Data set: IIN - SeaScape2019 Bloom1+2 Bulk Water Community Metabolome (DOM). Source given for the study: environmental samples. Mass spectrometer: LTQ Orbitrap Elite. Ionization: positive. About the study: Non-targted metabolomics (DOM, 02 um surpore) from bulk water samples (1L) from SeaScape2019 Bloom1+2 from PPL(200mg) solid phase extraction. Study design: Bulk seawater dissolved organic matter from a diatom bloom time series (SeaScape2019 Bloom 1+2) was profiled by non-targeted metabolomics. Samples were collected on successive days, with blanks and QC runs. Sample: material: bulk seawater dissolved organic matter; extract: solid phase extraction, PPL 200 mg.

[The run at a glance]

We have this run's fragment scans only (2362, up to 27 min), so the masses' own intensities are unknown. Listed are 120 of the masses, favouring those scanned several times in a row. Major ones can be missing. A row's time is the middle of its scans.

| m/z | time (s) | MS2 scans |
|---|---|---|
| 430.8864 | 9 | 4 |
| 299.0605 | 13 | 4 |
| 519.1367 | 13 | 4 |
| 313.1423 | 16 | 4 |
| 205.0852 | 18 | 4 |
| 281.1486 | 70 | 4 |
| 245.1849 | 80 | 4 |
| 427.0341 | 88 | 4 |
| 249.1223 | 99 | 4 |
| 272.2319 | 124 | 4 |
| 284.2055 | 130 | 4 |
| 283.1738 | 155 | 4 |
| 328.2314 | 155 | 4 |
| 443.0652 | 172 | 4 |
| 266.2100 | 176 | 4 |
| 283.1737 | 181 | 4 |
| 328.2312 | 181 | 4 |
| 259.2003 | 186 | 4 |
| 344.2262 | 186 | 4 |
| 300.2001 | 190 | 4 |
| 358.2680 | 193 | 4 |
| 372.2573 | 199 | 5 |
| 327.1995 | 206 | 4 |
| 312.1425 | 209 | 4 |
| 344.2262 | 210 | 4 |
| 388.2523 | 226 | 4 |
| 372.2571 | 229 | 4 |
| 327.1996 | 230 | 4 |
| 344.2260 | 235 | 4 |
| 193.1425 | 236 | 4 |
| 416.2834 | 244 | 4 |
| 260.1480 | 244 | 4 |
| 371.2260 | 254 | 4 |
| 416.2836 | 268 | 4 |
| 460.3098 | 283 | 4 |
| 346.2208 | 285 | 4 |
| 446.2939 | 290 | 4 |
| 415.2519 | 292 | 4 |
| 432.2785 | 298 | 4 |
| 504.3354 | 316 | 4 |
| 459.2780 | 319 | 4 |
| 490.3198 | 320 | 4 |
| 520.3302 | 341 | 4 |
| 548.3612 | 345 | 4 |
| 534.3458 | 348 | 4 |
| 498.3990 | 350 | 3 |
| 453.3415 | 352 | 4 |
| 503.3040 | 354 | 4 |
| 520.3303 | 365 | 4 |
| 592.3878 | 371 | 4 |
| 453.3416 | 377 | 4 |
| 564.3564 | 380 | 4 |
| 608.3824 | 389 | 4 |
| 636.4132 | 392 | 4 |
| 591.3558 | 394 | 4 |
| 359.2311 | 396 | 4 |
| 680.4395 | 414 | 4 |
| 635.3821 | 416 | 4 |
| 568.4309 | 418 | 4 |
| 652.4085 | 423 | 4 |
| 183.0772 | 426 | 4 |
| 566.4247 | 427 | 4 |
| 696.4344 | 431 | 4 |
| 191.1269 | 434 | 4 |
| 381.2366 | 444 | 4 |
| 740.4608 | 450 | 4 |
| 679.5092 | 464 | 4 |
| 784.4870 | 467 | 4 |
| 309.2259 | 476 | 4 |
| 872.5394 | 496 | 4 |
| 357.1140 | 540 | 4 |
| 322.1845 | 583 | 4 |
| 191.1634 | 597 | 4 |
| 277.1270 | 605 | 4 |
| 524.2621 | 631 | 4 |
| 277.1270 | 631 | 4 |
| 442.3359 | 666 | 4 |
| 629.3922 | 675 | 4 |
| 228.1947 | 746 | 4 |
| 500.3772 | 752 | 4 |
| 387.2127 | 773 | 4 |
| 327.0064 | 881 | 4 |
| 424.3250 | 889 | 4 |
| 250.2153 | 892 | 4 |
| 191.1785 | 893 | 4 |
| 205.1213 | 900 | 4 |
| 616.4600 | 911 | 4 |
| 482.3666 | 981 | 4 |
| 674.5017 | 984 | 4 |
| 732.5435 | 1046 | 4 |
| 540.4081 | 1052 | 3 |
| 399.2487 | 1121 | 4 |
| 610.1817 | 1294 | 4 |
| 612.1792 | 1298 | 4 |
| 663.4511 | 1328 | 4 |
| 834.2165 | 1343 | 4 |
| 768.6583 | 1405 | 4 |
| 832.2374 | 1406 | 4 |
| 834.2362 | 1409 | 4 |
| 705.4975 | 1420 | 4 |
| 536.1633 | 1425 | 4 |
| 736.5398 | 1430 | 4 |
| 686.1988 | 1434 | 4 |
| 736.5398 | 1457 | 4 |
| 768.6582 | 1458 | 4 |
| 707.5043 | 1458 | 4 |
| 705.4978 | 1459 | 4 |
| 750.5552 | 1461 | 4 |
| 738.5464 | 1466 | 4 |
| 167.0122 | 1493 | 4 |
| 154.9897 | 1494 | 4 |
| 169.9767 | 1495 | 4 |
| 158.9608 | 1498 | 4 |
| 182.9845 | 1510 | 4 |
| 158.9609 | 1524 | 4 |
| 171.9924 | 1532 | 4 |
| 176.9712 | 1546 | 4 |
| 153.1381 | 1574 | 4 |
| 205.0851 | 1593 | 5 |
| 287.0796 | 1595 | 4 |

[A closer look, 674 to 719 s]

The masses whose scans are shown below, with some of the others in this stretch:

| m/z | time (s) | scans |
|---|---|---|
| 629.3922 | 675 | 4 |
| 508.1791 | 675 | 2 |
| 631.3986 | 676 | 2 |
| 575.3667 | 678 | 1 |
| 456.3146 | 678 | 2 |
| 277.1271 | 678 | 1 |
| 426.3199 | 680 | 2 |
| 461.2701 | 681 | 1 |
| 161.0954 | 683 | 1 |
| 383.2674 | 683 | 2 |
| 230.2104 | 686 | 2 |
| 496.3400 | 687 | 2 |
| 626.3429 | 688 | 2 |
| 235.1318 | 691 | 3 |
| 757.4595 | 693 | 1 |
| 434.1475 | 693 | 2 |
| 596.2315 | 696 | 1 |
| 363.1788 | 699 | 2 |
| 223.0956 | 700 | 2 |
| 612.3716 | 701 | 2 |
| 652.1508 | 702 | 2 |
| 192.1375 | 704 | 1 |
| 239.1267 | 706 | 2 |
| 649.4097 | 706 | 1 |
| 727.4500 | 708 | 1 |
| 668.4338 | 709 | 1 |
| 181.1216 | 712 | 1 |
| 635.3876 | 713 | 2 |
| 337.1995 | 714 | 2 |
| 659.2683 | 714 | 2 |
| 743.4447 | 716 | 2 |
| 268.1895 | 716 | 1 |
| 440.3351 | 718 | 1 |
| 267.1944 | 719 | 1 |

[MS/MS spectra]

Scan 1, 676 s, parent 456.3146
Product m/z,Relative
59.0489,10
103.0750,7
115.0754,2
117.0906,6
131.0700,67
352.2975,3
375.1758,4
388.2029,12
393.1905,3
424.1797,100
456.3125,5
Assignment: Ion C21H46NO9+, likely [M+NH4]+ of C21H42O9; structure open. Some main peaks are unassigned, so the spectrum may be mixed.

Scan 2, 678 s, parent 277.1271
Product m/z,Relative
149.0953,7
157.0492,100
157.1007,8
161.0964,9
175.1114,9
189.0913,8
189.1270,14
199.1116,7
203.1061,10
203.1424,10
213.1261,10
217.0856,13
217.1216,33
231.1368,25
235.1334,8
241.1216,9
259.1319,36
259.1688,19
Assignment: Likely Triethyl citrate, CCOC(=O)CC(O)(CC(=O)OCC)C(=O)OCC or a close isomer (C12H20O7, [M+H]+).

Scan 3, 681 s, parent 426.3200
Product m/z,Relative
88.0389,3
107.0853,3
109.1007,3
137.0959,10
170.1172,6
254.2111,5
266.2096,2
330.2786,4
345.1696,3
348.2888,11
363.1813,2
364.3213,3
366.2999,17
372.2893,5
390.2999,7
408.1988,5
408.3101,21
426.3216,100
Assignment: Ion C24H44NO5+, likely [M+H]+ of C24H43NO5; structure open.
Fragment ions:
- m/z 88.0389 C3H6NO2+
- m/z 107.0853 C8H11+
- m/z 109.1007 C8H13+
- m/z 137.0959 C9H13O+
- m/z 170.1172 C9H16NO2+
- m/z 254.2111 C15H28NO2+
- m/z 330.2786 C22H36NO+
- m/z 348.2888 C22H38NO2+
- m/z 364.3213 C23H42NO2+
- m/z 366.2999 C22H40NO3+
- m/z 372.2893 C24H38NO2+
- m/z 390.2999 C24H40NO3+
- m/z 408.3101 C24H42NO4+
- m/z 426.3216 C24H44NO5+ (precursor)

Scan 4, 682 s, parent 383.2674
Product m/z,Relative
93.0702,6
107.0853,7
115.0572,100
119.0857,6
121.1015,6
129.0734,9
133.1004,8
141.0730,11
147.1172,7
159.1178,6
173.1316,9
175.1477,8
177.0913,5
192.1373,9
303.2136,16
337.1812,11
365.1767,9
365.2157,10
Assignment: Low-mass fragments fit 173.1316 C13H17+, 133.1004 C10H13+, 119.0857 C9H11+, 107.0853 C8H11+. No confident formula. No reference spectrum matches.

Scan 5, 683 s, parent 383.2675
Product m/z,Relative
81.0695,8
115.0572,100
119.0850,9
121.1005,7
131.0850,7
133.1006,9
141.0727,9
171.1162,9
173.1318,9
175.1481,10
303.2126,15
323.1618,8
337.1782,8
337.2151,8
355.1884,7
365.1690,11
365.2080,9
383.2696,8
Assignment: Low-mass fragments fit 173.1318 C13H17+, 171.1162 C13H15+, 133.1006 C10H13+, 131.0850 C10H11+, 121.1005 C9H13+, 119.0850 C9H11+, 81.0695 C6H9+. No confident formula. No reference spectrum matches.

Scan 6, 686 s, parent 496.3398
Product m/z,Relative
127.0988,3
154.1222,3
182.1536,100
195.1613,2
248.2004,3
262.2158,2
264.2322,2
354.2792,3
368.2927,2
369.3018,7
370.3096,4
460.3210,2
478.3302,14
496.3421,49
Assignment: Best ion formula, uncertain: C31H46NO4+. A better scan would help confirm this.
Fragment ions:
- m/z 182.1536 C11H20NO+
- m/z 478.3302 C31H44NO3+
- m/z 496.3421 C31H46NO4+ (precursor)

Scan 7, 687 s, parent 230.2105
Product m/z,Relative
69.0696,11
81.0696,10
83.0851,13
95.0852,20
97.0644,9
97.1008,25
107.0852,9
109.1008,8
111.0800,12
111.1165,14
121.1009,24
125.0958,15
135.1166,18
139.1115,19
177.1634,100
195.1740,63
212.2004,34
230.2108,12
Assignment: The ion is C13H28NO2+. Likely class: Fatty Acyls.
Fragment ions:
- m/z 69.0696 C5H9+
- m/z 81.0696 C6H9+
- m/z 83.0851 C6H11+
- m/z 95.0852 C7H11+
- m/z 97.0644 C6H9O+
- m/z 97.1008 C7H13+
- m/z 107.0852 C8H11+
- m/z 109.1008 C8H13+
- m/z 111.0800 C7H11O+
- m/z 111.1165 C8H15+
- m/z 121.1009 C9H13+
- m/z 125.0958 C8H13O+
- m/z 135.1166 C10H15+
- m/z 177.1634 C13H21+
- m/z 195.1740 C13H23O+
- m/z 212.2004 C13H26NO+
- m/z 230.2108 C13H28NO2+ (precursor)

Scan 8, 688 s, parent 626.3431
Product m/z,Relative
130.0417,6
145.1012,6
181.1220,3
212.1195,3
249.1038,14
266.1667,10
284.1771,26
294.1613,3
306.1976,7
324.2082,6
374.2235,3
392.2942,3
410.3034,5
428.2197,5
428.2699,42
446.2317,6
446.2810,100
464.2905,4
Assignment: Mass differences fit C6H12O6 to 446.2810. Tentative formulas, best first: C32H53NO9P+ 0.59. Assuming C32H53NO9P+: peaks explained: 446.2810 C26H41NO3P+, 428.2197 C21H35NO6P+, 145.1012 C11H13+. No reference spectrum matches.

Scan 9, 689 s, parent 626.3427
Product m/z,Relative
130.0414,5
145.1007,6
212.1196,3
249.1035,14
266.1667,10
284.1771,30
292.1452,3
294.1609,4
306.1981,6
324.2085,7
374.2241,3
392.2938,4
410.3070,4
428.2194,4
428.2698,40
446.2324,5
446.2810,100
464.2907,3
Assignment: Mass differences fit C6H12O6 to 446.2810. Tentative formulas, best first: C32H53NO9P+ 0.77. Assuming C32H53NO9P+: assigned product ions: 446.2810 C26H41NO3P+, 428.2194 C21H35NO6P+, 145.1007 C11H13+. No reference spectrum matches.

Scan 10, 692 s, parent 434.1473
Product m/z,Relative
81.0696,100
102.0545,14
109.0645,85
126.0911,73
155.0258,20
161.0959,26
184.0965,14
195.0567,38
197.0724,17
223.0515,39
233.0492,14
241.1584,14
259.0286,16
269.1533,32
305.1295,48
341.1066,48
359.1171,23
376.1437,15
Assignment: Mass differences fit C2H5NO2 to 359.1171. Low-mass fragments fit 126.0911 C7H12NO+, 109.0645 C7H9O+, 102.0545 C4H8NO2+, 81.0696 C6H9+. Tentative formulas, best first: C18H30NO7P2+ 0.12. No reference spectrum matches.

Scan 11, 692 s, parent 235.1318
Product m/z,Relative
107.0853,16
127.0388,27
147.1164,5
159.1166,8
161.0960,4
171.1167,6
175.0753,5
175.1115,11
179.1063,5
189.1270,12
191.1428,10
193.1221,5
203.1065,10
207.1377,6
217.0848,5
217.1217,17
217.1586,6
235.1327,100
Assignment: The ion is C14H19O3+.
Fragment ions:
- m/z 107.0853 C8H11+
- m/z 127.0388 C6H7O3+
- m/z 147.1164 C11H15+
- m/z 159.1166 C12H15+
- m/z 161.0960 C11H13O+
- m/z 171.1167 C13H15+
- m/z 175.0753 C11H11O2+
- m/z 175.1115 C12H15O+
- m/z 179.1063 C11H15O2+
- m/z 189.1270 C13H17O+
- m/z 191.1428 C13H19O+
- m/z 193.1221 C12H17O2+
- m/z 203.1065 C13H15O2+
- m/z 207.1377 C13H19O2+
- m/z 217.1217 C14H17O2+
- m/z 235.1327 C14H19O3+ (precursor)

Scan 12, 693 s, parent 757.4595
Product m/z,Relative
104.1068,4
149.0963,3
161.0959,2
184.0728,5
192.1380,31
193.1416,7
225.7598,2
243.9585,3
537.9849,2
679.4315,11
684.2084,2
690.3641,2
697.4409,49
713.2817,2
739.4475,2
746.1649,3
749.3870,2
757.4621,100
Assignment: Mass differences fit C2H4O2 to 697.4409. Low-mass fragments fit 104.1068 C5H14NO+. No confident formula. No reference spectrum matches.

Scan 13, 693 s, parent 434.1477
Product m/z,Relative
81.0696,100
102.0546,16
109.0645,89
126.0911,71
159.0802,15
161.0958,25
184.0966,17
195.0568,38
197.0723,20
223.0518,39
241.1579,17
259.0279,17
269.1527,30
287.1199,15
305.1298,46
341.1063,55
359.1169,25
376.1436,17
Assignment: Mass differences fit C2H5NO2 to 359.1169. Low-mass fragments fit 126.0911 C7H12NO+, 109.0645 C7H9O+, 102.0546 C4H8NO2+, 81.0696 C6H9+. No confident formula. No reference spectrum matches.

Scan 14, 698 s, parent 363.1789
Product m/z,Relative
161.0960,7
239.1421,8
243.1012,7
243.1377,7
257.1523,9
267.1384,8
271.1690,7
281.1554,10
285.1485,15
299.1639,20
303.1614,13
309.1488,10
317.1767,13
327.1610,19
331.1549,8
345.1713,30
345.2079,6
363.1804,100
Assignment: Ion C20H27O6+, likely [M+H]+ of C20H26O6; structure open.
Fragment ions:
- m/z 161.0960 C11H13O+
- m/z 239.1421 C17H19O+
- m/z 243.1012 C15H15O3+
- m/z 243.1377 C16H19O2+
- m/z 257.1523 C17H21O2+
- m/z 271.1690 C18H23O2+
- m/z 285.1485 C18H21O3+
- m/z 299.1639 C19H23O3+
- m/z 309.1488 C20H21O3+
- m/z 363.1804 C20H27O6+ (precursor)
Candidates for C20H26O6 [M+H]+, with the chance of each:
- Nodosin, C=C1C(=O)C23CC1CC(O)C2C12COC(O)C1C(C)(C)CCC2OC3=O, p=0.15
- Humirianthol, CC12CCC3C(=CC4OC(=O)C5(C)C4C34CCC5(O)OC4)C1OCC2O, p=0.05
- something else, p=0.80

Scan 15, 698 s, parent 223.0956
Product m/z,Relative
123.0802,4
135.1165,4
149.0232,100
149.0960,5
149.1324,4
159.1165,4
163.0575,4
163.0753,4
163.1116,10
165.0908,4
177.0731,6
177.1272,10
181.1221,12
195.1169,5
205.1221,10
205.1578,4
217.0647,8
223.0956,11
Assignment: Ion C12H15O4+, likely [M+H]+ of C12H14O4; structure open.
Fragment ions:
- m/z 123.0802 C8H11O+
- m/z 135.1165 C10H15+
- m/z 149.0232 C8H5O3+
- m/z 149.0960 C10H13O+
- m/z 223.0956 C12H15O4+ (precursor)
Candidates for C12H14O4 [M+H]+, with the chance of each:
- Monobutyl phthalate, CCCCOC(=O)c1ccccc1C(=O)O, p=0.19
- Diethyl phthalate, CCOC(=O)c1ccccc1C(=O)OCC, p=0.10
- something else, p=0.71

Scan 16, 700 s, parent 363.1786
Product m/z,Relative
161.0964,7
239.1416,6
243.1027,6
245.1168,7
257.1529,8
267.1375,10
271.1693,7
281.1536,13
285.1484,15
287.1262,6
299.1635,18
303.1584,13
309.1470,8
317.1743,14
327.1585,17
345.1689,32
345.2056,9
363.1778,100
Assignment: Ion C20H27O6+, likely [M+H]+ of C20H26O6; structure open.
Fragment ions:
- m/z 161.0964 C11H13O+
- m/z 239.1416 C17H19O+
- m/z 245.1168 C15H17O3+
- m/z 257.1529 C17H21O2+
- m/z 267.1375 C18H19O2+
- m/z 271.1693 C18H23O2+
- m/z 281.1536 C19H21O2+
- m/z 285.1484 C18H21O3+
- m/z 287.1262 C17H19O4+
- m/z 299.1635 C19H23O3+
- m/z 303.1584 C18H23O4+
- m/z 309.1470 C20H21O3+
- m/z 317.1743 C19H25O4+
- m/z 327.1585 C20H23O4+
- m/z 345.1689 C20H25O5+
- m/z 363.1778 C20H27O6+ (precursor)

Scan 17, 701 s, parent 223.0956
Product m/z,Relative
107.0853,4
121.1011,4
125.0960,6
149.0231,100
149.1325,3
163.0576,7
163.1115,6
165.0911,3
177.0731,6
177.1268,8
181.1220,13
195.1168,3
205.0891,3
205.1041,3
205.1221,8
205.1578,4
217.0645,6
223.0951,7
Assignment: Ion C12H15O4+, likely [M+H]+ of C12H14O4; structure open. A better scan would help confirm this.
Fragment ions:
- m/z 107.0853 C8H11+
- m/z 125.0960 C8H13O+
- m/z 149.0231 C8H5O3+
- m/z 223.0951 C12H15O4+ (precursor)
Candidates for C12H14O4 [M+H]+, with the chance of each:
- Diethyl phthalate, CCOC(=O)c1ccccc1C(=O)OCC, p=0.09
- Monobutyl phthalate, CCCCOC(=O)c1ccccc1C(=O)O, p=0.05
- something else, p=0.86

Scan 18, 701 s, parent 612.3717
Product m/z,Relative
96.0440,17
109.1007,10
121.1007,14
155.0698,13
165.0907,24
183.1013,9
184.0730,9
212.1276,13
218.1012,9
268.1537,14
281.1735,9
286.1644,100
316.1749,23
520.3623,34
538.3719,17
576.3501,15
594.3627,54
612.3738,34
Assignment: Best ion formula, uncertain: C32H54NO10+.
Fragment ions:
- m/z 96.0440 C5H6NO+
- m/z 109.1007 C8H13+
- m/z 121.1007 C9H13+
- m/z 155.0698 C8H11O3+
- m/z 165.0907 C10H13O2+
- m/z 183.1013 C10H15O3+
- m/z 212.1276 C11H18NO3+
- m/z 218.1012 C9H16NO5+
- m/z 268.1537 C14H22NO4+
- m/z 281.1735 C16H25O4+
- m/z 286.1644 C14H24NO5+
- m/z 316.1749 C15H26NO6+
- m/z 520.3623 C30H50NO6+
- m/z 538.3719 C30H52NO7+
- m/z 576.3501 C32H50NO8+
- m/z 594.3627 C32H52NO9+
- m/z 612.3738 C32H54NO10+ (precursor)

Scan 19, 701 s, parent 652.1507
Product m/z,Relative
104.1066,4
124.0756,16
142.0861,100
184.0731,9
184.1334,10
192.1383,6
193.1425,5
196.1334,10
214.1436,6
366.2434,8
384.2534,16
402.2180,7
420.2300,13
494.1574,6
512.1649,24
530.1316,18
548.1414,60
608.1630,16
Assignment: Mass differences fit CO2 to 608.1630. Low-mass fragments fit 142.0861 C7H12NO2+, 124.0756 C7H10NO+. No confident formula. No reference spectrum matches.

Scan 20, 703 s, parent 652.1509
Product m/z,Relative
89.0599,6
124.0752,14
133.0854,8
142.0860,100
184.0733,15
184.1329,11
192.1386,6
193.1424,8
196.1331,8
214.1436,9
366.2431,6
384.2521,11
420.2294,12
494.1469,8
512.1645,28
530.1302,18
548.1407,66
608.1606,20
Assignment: Low-mass fragments fit 142.0860 C7H12NO2+, 133.0854 C6H13O3+, 124.0752 C7H10NO+, 89.0599 C4H9O2+. No confident formula. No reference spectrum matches.

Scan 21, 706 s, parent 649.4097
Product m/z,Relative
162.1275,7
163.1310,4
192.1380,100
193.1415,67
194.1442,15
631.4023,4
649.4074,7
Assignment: Low-mass fragments fit 162.1275 C11H16N+. No confident formula. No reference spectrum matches.

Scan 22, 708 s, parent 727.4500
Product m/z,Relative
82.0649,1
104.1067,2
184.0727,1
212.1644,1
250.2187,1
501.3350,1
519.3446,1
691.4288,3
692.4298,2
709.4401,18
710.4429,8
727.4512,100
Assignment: Ion C41H63N2O9+, likely [M+H]+ of C41H62N2O9; structure open.
Fragment ions:
- m/z 82.0649 C5H8N+
- m/z 104.1067 C5H14NO+
- m/z 212.1644 C12H22NO2+
- m/z 501.3350 C34H45O3+
- m/z 519.3446 C34H47O4+
- m/z 691.4288 C41H59N2O7+
- m/z 709.4401 C41H61N2O8+
- m/z 727.4512 C41H63N2O9+ (precursor)

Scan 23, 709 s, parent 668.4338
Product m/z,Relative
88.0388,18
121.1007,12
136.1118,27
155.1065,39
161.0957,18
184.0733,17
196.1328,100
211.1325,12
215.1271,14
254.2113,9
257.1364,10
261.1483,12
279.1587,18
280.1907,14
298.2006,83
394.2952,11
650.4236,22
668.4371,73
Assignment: Best ion formula, uncertain: C36H62NO10+.
Fragment ions:
- m/z 88.0388 C3H6NO2+
- m/z 121.1007 C9H13+
- m/z 136.1118 C9H14N+
- m/z 155.1065 C9H15O2+
- m/z 161.0957 C11H13O+
- m/z 196.1328 C11H18NO2+
- m/z 211.1325 C12H19O3+
- m/z 215.1271 C11H19O4+
- m/z 254.2113 C15H28NO2+
- m/z 261.1483 C16H21O3+
- m/z 279.1587 C16H23O4+
- m/z 280.1907 C16H26NO3+
- m/z 298.2006 C16H28NO4+
- m/z 394.2952 C23H40NO4+
- m/z 650.4236 C36H60NO9+
- m/z 668.4371 C36H62NO10+ (precursor)

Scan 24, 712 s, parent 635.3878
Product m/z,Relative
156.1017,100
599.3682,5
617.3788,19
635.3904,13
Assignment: Mass differences fit H2O to 617.3788. Tentative formulas, best first: C34H55N2O9+ 0.82. The first would be C34H54N2O9 as [M+H]+. Assuming C34H55N2O9+: peaks explained: 617.3788 C34H53N2O8+, 599.3682 C34H51N2O7+, 156.1017 C8H14NO2+. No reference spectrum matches.

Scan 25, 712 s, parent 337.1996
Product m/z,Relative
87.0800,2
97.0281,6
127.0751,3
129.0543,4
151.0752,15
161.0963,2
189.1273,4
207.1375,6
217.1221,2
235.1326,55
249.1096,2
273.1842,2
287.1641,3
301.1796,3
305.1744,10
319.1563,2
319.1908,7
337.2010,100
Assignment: The ion is C19H29O5+.
Fragment ions:
- m/z 87.0800 C5H11O+
- m/z 97.0281 C5H5O2+
- m/z 127.0751 C7H11O2+
- m/z 129.0543 C6H9O3+
- m/z 151.0752 C9H11O2+
- m/z 161.0963 C11H13O+
- m/z 189.1273 C13H17O+
- m/z 207.1375 C13H19O2+
- m/z 217.1221 C14H17O2+
- m/z 235.1326 C14H19O3+
- m/z 287.1641 C18H23O3+
- m/z 301.1796 C19H25O3+
- m/z 305.1744 C18H25O4+
- m/z 337.2010 C19H29O5+ (precursor)

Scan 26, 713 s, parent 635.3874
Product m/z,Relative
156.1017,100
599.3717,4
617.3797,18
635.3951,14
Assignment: Mass differences fit H2O to 617.3797. Tentative formulas, best first: C34H55N2O9+ 0.77. The first would be C34H54N2O9 as [M+H]+. Assuming C34H55N2O9+: peaks explained: 617.3797 C34H53N2O8+, 156.1017 C8H14NO2+. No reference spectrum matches.

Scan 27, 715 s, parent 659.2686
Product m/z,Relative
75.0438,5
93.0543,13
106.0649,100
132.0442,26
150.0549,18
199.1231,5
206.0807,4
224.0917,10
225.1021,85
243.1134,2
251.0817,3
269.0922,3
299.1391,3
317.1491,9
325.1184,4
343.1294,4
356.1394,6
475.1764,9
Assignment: Ion C35H39N4O9+, likely [M+H]+ of C35H38N4O9; structure open. Likely class: Benzene and substituted derivatives.
Fragment ions:
- m/z 75.0438 C3H7O2+
- m/z 93.0543 C3H9O3+
- m/z 106.0649 C7H8N+
- m/z 132.0442 C8H6NO+
- m/z 150.0549 C8H8NO2+
- m/z 199.1231 C13H15N2+
- m/z 224.0917 C11H14NO4+
- m/z 225.1021 C14H13N2O+
- m/z 317.1491 C17H21N2O4+
- m/z 325.1184 C18H17N2O4+
- m/z 356.1394 C22H18N3O2+
Candidates for C35H38N4O9 [M+H]+, with the chance of each:
- O=C(Nc1ccc(Cc2ccc(NC(=O)OCC(O)CO)cc2)cc1)Nc1ccc(Cc2ccc(NC(=O)OCC(O)CO)cc2)cc1 (in silico), p=0.20
- something else, p=0.80

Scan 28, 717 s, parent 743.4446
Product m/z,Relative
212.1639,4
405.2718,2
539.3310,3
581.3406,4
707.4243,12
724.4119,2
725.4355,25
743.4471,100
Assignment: Best ion formula, uncertain: C41H63N2O10+.
Fragment ions:
- m/z 212.1639 C12H22NO2+
- m/z 539.3310 C28H47N2O8+
- m/z 581.3406 C30H49N2O9+
- m/z 707.4243 C41H59N2O8+
- m/z 725.4355 C41H61N2O9+
- m/z 743.4471 C41H63N2O10+ (precursor)

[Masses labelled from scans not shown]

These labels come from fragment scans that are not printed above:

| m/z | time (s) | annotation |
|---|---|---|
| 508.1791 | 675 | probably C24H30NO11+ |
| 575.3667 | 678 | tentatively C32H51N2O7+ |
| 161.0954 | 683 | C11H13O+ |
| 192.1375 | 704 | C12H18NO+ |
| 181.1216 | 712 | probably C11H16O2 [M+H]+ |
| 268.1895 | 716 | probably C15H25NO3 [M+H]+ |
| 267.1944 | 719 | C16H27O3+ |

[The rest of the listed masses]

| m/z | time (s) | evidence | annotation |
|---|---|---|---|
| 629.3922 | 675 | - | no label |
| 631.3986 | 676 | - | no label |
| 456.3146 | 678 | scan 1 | probably C21H42O9 [M+NH4]+ (the spectrum may be mixed) |
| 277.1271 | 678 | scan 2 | likely Triethyl citrate or an isomer, C12H20O7 [M+H]+, usually a lab contaminant |
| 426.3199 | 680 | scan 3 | probably C24H43NO5 [M+H]+ |
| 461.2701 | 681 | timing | probably [M+Na]+ of the molecule that gives 456.3146 (C21H42O9) |
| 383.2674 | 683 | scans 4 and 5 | no label |
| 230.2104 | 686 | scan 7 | C13H28NO2+ |
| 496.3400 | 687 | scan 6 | tentatively C31H46NO4+ |
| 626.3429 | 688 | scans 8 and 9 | no label |
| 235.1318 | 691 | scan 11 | C14H19O3+ |
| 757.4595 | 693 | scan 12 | no label |
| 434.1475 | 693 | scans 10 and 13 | no label |
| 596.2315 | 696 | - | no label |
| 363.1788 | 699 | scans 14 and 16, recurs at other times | probably C20H26O6 [M+H]+ (perhaps background, or a peak's tail) |
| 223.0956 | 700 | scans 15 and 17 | probably C12H14O4 [M+H]+ |
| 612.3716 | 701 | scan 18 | tentatively C32H54NO10+ |
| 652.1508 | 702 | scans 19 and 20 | no label |
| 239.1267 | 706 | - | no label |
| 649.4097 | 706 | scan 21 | no label |
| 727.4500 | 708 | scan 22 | probably C41H62N2O9 [M+H]+ |
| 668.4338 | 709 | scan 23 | tentatively C36H62NO10+ |
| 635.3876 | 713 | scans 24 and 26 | no label |
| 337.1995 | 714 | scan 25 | C19H29O5+ |
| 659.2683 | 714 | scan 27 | probably C35H38N4O9 [M+H]+ |
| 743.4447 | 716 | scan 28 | tentatively C41H63N2O10+ |
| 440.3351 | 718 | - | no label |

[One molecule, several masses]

- At 678 s, 2 masses probably come from one molecule, C21H42O9: 456.3146 [M+NH4]+ and 461.2701 [M+Na]+.